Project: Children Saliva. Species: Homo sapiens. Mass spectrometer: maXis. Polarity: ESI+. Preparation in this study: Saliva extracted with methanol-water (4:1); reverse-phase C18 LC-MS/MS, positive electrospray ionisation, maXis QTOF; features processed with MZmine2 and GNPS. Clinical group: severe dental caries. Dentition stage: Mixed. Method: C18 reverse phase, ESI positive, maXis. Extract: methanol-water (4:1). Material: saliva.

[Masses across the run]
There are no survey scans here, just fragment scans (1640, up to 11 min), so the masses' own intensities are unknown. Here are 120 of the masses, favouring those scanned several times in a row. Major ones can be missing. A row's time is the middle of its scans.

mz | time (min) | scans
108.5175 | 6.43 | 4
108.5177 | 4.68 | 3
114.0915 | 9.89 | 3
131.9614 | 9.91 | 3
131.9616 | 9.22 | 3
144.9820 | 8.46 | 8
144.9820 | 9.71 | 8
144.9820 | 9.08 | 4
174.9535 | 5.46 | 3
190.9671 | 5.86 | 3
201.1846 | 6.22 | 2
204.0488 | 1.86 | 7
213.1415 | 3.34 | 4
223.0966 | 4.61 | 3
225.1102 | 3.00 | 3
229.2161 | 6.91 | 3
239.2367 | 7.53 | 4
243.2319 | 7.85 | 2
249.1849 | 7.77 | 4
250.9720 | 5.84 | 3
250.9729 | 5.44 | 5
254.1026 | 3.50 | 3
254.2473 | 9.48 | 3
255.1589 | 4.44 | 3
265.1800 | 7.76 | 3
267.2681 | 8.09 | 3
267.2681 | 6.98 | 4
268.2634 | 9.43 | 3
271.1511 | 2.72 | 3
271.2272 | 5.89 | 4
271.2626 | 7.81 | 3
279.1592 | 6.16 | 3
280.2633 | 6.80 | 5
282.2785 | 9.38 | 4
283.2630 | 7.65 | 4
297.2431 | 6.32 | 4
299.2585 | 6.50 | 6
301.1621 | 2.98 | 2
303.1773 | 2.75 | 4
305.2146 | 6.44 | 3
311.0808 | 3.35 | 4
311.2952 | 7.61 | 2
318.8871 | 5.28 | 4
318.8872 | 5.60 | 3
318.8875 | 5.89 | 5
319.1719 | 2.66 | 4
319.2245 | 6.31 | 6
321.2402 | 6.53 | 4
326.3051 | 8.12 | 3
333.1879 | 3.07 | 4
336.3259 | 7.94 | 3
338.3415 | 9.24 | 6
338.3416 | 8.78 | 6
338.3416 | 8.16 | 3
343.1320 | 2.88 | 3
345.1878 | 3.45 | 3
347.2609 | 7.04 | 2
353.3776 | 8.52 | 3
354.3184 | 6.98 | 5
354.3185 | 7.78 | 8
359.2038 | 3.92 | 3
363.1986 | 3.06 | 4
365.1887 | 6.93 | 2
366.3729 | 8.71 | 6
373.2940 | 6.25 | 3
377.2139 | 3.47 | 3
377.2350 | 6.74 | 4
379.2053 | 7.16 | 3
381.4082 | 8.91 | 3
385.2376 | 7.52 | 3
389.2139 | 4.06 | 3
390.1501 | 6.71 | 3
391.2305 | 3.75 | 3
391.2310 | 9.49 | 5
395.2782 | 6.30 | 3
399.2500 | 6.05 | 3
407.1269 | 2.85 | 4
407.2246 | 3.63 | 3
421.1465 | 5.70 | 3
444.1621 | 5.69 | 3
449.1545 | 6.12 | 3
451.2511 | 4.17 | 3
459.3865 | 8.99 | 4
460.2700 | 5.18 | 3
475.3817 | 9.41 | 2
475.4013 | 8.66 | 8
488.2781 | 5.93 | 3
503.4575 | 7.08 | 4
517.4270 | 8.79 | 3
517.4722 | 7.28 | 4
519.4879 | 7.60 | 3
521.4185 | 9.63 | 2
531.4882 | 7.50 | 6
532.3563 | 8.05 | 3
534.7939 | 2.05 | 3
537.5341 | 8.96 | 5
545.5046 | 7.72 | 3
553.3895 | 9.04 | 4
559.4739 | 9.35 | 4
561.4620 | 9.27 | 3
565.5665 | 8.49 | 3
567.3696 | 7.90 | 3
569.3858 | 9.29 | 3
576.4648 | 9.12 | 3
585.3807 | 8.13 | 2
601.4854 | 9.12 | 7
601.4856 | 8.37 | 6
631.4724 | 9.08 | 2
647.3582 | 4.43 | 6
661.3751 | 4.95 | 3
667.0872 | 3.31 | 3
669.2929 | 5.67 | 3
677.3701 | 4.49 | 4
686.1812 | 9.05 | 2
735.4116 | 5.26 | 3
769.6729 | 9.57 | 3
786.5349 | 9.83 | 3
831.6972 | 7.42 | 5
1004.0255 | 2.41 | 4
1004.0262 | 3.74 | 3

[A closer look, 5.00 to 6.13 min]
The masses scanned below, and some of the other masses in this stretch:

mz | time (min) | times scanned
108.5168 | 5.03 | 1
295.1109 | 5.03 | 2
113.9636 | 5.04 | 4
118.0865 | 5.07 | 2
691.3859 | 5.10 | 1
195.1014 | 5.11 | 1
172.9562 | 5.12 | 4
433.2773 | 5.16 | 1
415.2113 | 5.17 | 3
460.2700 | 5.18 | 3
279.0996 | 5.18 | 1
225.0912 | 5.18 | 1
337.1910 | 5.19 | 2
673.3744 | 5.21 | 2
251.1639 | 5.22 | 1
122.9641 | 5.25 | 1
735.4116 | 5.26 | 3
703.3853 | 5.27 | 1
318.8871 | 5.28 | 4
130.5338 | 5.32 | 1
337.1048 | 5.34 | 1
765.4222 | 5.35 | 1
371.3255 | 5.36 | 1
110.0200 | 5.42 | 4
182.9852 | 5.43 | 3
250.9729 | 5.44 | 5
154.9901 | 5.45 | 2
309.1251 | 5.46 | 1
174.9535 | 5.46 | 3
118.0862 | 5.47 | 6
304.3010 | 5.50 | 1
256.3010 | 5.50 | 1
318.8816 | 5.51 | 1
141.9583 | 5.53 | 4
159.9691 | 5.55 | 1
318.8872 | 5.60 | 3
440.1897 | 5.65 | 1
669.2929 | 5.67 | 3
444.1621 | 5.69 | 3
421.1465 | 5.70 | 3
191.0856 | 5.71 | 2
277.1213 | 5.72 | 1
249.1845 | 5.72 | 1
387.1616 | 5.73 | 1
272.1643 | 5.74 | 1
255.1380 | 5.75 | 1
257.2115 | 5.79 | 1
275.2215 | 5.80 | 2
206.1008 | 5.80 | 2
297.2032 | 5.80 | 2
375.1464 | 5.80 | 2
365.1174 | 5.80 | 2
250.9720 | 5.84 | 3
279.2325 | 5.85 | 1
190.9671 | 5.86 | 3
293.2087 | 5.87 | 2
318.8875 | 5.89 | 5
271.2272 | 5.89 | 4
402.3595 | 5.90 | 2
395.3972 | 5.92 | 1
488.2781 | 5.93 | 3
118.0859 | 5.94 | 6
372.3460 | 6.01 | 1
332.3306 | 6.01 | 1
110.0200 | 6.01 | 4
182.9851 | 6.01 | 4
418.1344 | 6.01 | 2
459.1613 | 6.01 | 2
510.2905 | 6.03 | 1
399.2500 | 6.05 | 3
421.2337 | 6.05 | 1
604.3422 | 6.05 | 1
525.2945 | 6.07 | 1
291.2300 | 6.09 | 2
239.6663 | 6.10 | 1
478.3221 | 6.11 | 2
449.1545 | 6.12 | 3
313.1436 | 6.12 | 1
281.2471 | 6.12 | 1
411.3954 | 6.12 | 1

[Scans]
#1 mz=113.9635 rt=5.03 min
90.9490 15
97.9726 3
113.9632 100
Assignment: Likely inorganic or metal-containing ion. This scan alone may not settle the call. Estimated probability 0.77.

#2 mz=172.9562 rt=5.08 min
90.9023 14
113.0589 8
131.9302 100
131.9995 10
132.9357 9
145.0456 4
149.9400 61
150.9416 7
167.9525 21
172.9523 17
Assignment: Likely inorganic or metal-containing ion. Estimated probability 0.80.

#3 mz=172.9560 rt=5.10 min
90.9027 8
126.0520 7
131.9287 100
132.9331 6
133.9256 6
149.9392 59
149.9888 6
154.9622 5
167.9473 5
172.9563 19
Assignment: Likely inorganic or metal-containing ion. Estimated probability 0.80.

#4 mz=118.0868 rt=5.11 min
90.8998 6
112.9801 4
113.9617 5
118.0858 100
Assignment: Composition C5H12NO2+; not identified further.

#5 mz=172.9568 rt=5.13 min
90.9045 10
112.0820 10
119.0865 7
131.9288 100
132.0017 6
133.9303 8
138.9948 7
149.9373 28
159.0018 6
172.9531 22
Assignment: Likely inorganic or metal-containing ion. Estimated probability 0.80.

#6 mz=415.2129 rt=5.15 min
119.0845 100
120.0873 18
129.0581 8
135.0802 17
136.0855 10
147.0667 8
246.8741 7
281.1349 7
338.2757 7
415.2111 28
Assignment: C24H31O6+; most likely C24H30O6 as [M+H]+. No structure assigned. Estimated probability 0.77.
Assigned peaks:
- 415.2111 C24H31O6+ (precursor)
- 135.0802 C9H11O+
- 119.0845 C9H11+

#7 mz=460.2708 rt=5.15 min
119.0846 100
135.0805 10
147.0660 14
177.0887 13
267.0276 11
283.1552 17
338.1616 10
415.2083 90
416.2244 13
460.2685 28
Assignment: Tentative composition C27H34N5O2+. This scan alone may not settle the call. Estimated probability 0.75.
Assigned peaks:
- 460.2685 C27H34N5O2+ (precursor)
- 338.1616 C18H20N5O2+
- 283.1552 C16H19N4O+
- 177.0887 C9H11N3O+•
- 147.0660 C7H7N4+
- 135.0805 C9H11O+
- 119.0846 C9H11+

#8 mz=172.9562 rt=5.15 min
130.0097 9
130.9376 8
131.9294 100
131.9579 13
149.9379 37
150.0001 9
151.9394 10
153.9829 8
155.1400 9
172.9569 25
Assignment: Likely inorganic or metal-containing ion. Estimated probability 0.80.

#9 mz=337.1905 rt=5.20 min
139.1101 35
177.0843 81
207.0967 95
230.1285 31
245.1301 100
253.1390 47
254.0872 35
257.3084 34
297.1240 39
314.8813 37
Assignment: Tentative composition C21H25N2O2+. This scan alone may not settle the call. Much of the strong signal is not assigned to this ion.

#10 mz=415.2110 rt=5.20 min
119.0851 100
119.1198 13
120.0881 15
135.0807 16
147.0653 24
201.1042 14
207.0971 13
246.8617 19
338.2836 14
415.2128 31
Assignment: Tentative composition C24H31O6+.

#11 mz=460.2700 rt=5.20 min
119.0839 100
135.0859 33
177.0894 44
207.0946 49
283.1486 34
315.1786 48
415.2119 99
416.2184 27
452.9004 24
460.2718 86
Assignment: Tentative composition C27H34N5O2+. This scan alone may not settle the call.

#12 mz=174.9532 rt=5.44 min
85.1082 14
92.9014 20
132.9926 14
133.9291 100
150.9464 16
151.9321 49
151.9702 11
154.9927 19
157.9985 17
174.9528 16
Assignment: Likely inorganic or metal-containing ion. This scan alone may not settle the call. Estimated probability 0.78.

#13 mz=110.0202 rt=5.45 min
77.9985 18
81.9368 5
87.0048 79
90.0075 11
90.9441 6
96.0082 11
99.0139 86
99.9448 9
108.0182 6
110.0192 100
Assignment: No formula scored well. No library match.

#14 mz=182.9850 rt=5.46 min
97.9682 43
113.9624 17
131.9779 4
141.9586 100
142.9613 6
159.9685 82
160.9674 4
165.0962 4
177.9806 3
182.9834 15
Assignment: Likely inorganic or metal-containing ion. Estimated probability 0.80.

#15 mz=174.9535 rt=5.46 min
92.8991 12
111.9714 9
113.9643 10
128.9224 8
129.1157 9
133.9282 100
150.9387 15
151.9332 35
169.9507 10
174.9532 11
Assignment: Likely inorganic or metal-containing ion. Estimated probability 0.80.

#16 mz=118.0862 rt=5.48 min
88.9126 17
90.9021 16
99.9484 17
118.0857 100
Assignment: Tentative composition C5H12NO2+.

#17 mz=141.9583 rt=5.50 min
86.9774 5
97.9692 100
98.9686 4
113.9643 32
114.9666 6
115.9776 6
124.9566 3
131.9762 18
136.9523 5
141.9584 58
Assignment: Likely inorganic or metal-containing ion. Estimated probability 0.80.

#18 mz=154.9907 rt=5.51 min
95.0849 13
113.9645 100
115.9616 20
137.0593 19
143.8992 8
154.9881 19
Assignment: Tentative formulas, best first: C5H3N2O2S+, score 0.11. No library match.

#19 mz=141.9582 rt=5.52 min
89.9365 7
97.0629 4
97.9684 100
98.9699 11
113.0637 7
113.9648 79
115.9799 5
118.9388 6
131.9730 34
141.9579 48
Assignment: Likely inorganic or metal-containing ion. Estimated probability 0.80.

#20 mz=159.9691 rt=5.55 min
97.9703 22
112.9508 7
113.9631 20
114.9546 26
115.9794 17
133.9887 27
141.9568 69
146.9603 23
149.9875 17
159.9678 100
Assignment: Mass differences fit CO2 to 115.9794, CH2O2 to 113.9631. No formula scored well. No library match.

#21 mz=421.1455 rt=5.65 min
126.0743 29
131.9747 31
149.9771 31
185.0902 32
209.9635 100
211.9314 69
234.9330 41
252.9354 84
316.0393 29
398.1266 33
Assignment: No formula scored well. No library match.

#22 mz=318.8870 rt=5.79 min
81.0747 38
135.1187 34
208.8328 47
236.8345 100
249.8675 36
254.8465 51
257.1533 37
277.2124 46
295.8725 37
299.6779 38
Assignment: No formula scored well. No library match.

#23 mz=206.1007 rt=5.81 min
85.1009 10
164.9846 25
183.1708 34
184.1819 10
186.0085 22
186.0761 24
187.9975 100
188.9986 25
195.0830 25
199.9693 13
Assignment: No formula scored well. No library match.

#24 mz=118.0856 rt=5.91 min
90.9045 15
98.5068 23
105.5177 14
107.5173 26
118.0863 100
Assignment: Tentative composition C5H12NO2+. This scan alone may not settle the call.

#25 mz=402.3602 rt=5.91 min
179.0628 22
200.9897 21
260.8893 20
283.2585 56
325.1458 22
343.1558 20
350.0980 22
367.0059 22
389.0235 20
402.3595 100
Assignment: Tentative composition C23H48NO4+. This scan alone may not settle the call.

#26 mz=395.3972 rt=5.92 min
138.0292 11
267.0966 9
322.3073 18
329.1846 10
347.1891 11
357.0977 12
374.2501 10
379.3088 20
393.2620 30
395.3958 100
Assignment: Fragments with one fitting formula: 138.0292 C5H4N3O2+. No formula scored well. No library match.

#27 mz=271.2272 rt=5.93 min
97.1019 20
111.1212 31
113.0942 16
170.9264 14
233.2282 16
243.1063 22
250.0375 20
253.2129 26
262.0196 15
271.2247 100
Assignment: Tentative composition C16H31O3+. Much of the strong signal is not assigned to this ion.

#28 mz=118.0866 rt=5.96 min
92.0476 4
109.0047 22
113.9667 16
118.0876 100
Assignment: Tentative composition C5H12NO2+.

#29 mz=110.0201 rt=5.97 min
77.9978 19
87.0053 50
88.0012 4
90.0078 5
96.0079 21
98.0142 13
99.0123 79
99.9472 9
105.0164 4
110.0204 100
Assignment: Likely inorganic or metal-containing ion. This scan alone may not settle the call. Estimated probability 0.77.

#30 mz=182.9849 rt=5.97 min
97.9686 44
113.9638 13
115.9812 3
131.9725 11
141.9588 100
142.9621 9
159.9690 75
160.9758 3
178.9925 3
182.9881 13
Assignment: Likely inorganic or metal-containing ion. Estimated probability 0.80.

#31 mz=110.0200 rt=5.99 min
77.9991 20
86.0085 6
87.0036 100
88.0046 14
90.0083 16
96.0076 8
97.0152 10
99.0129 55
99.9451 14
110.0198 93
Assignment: Likely inorganic or metal-containing ion. This scan alone may not settle the call. Estimated probability 0.79.

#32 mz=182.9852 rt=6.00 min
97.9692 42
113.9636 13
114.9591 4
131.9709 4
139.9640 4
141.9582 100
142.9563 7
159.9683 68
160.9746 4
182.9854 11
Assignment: Likely inorganic or metal-containing ion. Estimated probability 0.80.

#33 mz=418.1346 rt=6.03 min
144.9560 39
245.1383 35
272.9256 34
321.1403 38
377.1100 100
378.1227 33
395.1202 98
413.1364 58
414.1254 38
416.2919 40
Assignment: No formula scored well. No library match.

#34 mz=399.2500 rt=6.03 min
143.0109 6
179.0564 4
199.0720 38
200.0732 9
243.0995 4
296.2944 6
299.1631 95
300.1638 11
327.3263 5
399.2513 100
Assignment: Likely Tri(butoxyethyl)phosphate, CCCCOCCOP(=O)(OCCOCCCC)OCCOCCCC or a close isomer (C18H39O7P, [M+H]+). Estimated probability 0.90. Class: Organic phosphoric acids and derivatives.
Chance of each structure for C18H39O7P [M+H]+:
- Tri(butoxyethyl)phosphate, CCCCOCCOP(=O)(OCCOCCCC)OCCOCCCC (0.49)
- tris[1-(2-methylpropoxy)ethyl] phosphate, CC(C)COC(C)OP(=O)(OC(C)OCC(C)C)OC(C)OCC(C)C (0.11)
- not listed (0.40)
Assigned peaks:
- 399.2513 C18H40O7P+ (precursor)
- 299.1631 C12H28O6P+
- 243.0995 C8H20O6P+
- 199.0720 C6H16O5P+
- 143.0109 C2H8O5P+

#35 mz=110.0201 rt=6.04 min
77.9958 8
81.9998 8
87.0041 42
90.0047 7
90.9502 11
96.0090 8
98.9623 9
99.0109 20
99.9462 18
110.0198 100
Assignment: Likely inorganic or metal-containing ion. This scan alone may not settle the call. Estimated probability 0.78.

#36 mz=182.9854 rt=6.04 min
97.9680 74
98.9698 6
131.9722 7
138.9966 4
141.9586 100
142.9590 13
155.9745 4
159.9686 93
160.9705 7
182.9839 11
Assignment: Likely inorganic or metal-containing ion. Estimated probability 0.80.

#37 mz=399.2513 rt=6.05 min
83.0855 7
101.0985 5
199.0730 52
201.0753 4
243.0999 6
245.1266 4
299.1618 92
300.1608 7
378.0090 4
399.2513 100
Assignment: Likely Tri(butoxyethyl)phosphate, CCCCOCCOP(=O)(OCCOCCCC)OCCOCCCC or a close isomer (C18H39O7P, [M+H]+). Estimated probability 0.90. Class: Organic phosphoric acids and derivatives.
Chance of each structure for C18H39O7P [M+H]+:
- Tri(butoxyethyl)phosphate, CCCCOCCOP(=O)(OCCOCCCC)OCCOCCCC (0.57)
- tris[1-(2-methylpropoxy)ethyl] phosphate, CC(C)COC(C)OP(=O)(OC(C)OCC(C)C)OC(C)OCC(C)C (0.08)
- tris(1-propoxypropyl) phosphate, CCCOC(CC)OP(=O)(OC(CC)OCCC)OC(CC)OCCC (0.03)
- not listed (0.32)
Assigned peaks:
- 399.2513 C18H40O7P+ (precursor)
- 299.1618 C12H28O6P+
- 243.0999 C8H20O6P+
- 199.0730 C6H16O5P+
- 83.0855 C6H11+

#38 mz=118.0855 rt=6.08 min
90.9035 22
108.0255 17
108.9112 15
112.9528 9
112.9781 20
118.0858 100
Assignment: Tentative composition C5H12NO2+. This scan alone may not settle the call.

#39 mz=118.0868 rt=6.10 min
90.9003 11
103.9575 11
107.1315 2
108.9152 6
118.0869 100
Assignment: Composition C5H12NO2+; not identified further. This scan alone may not settle the call.

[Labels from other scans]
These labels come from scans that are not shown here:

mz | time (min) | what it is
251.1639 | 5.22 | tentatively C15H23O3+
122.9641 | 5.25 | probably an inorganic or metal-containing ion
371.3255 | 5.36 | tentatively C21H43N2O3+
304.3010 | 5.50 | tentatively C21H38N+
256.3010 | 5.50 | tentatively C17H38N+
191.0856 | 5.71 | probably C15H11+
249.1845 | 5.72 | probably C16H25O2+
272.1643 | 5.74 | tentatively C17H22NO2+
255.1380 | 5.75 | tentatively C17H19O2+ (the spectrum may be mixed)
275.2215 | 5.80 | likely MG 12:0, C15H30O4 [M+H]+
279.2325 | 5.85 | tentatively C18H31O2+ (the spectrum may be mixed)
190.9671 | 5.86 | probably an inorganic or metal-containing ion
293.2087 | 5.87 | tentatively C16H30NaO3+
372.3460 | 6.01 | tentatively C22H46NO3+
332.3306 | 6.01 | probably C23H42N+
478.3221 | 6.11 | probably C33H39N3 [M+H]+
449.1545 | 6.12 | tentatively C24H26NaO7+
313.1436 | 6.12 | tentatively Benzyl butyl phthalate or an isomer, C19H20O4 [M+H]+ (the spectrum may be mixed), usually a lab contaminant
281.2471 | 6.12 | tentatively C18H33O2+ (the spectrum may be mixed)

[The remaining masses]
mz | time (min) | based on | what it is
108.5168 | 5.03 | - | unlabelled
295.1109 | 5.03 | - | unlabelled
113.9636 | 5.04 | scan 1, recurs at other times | probably an inorganic or metal-containing ion (perhaps background, or a peak's tail)
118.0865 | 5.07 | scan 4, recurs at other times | probably C5H12NO2+ (perhaps background, or a peak's tail)
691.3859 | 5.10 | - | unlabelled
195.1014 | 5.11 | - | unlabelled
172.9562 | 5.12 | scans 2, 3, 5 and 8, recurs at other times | probably an inorganic or metal-containing ion (perhaps background, or a peak's tail)
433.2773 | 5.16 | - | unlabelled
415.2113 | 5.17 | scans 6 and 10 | probably C24H30O6 [M+H]+
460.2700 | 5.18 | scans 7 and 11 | tentatively C27H34N5O2+
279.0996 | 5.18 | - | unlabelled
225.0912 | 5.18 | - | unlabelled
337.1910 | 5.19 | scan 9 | tentatively C21H25N2O2+ (the spectrum may be mixed)
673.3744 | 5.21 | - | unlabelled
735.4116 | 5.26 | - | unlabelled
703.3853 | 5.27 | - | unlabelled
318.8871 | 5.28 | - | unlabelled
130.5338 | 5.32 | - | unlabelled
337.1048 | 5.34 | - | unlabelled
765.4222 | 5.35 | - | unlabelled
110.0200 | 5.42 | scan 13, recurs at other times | unlabelled (perhaps background, or a peak's tail)
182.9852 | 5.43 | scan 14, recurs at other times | probably an inorganic or metal-containing ion (perhaps background, or a peak's tail)
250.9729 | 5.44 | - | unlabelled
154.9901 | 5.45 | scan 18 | unlabelled
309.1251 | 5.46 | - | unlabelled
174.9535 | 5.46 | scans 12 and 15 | probably an inorganic or metal-containing ion
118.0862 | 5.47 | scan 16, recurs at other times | tentatively C5H12NO2+ (perhaps background, or a peak's tail)
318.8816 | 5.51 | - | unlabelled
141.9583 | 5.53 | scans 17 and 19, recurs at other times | probably an inorganic or metal-containing ion (perhaps background, or a peak's tail)
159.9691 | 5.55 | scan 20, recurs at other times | unlabelled (perhaps background, or a peak's tail)
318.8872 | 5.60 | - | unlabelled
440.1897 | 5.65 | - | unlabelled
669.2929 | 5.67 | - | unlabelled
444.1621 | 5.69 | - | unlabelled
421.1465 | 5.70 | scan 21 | unlabelled
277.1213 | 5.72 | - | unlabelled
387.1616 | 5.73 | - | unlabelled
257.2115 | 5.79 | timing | probably [M+H-H2O]+ of the molecule that gives 275.2215 (likely MG 12:0)
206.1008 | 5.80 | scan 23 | unlabelled
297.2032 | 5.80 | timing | probably [M+Na]+ of the molecule that gives 275.2215 (likely MG 12:0)
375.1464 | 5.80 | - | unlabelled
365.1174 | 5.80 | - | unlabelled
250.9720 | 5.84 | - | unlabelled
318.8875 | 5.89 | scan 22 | unlabelled
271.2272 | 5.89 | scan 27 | tentatively C16H31O3+ (the spectrum may be mixed)
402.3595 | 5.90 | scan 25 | tentatively C23H48NO4+
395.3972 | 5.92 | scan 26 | unlabelled
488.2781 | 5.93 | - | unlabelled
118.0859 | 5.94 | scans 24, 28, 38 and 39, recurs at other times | tentatively C5H12NO2+ (perhaps background, or a peak's tail)
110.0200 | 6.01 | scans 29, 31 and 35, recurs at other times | probably an inorganic or metal-containing ion (perhaps background, or a peak's tail)
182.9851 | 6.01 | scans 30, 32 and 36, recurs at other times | probably an inorganic or metal-containing ion (perhaps background, or a peak's tail)
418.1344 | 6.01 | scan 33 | unlabelled
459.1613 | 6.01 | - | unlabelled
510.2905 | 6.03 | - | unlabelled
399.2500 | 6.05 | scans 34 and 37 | likely Tri(butoxyethyl)phosphate or an isomer, C18H39O7P [M+H]+, usually a lab contaminant
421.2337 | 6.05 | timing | probably [M+Na]+ of the molecule that gives 399.2500 (likely Tri(butoxyethyl)phosphate or an isomer), usually a lab contaminant
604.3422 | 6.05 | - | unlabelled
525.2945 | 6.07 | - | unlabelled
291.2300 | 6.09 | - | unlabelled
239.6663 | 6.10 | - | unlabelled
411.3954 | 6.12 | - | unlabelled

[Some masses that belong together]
- At 5.80 min, 3 masses probably come from one molecule, likely MG 12:0 (C15H30O4): 275.2215 [M+H]+, 297.2032 [M+Na]+ and 257.2115 [M+H-H2O]+.
- At 6.05 min, 2 masses probably come from one molecule, likely Tri(butoxyethyl)phosphate or an isomer (C18H39O7P), usually a lab contaminant: 399.2500 [M+H]+ and 421.2337 [M+Na]+.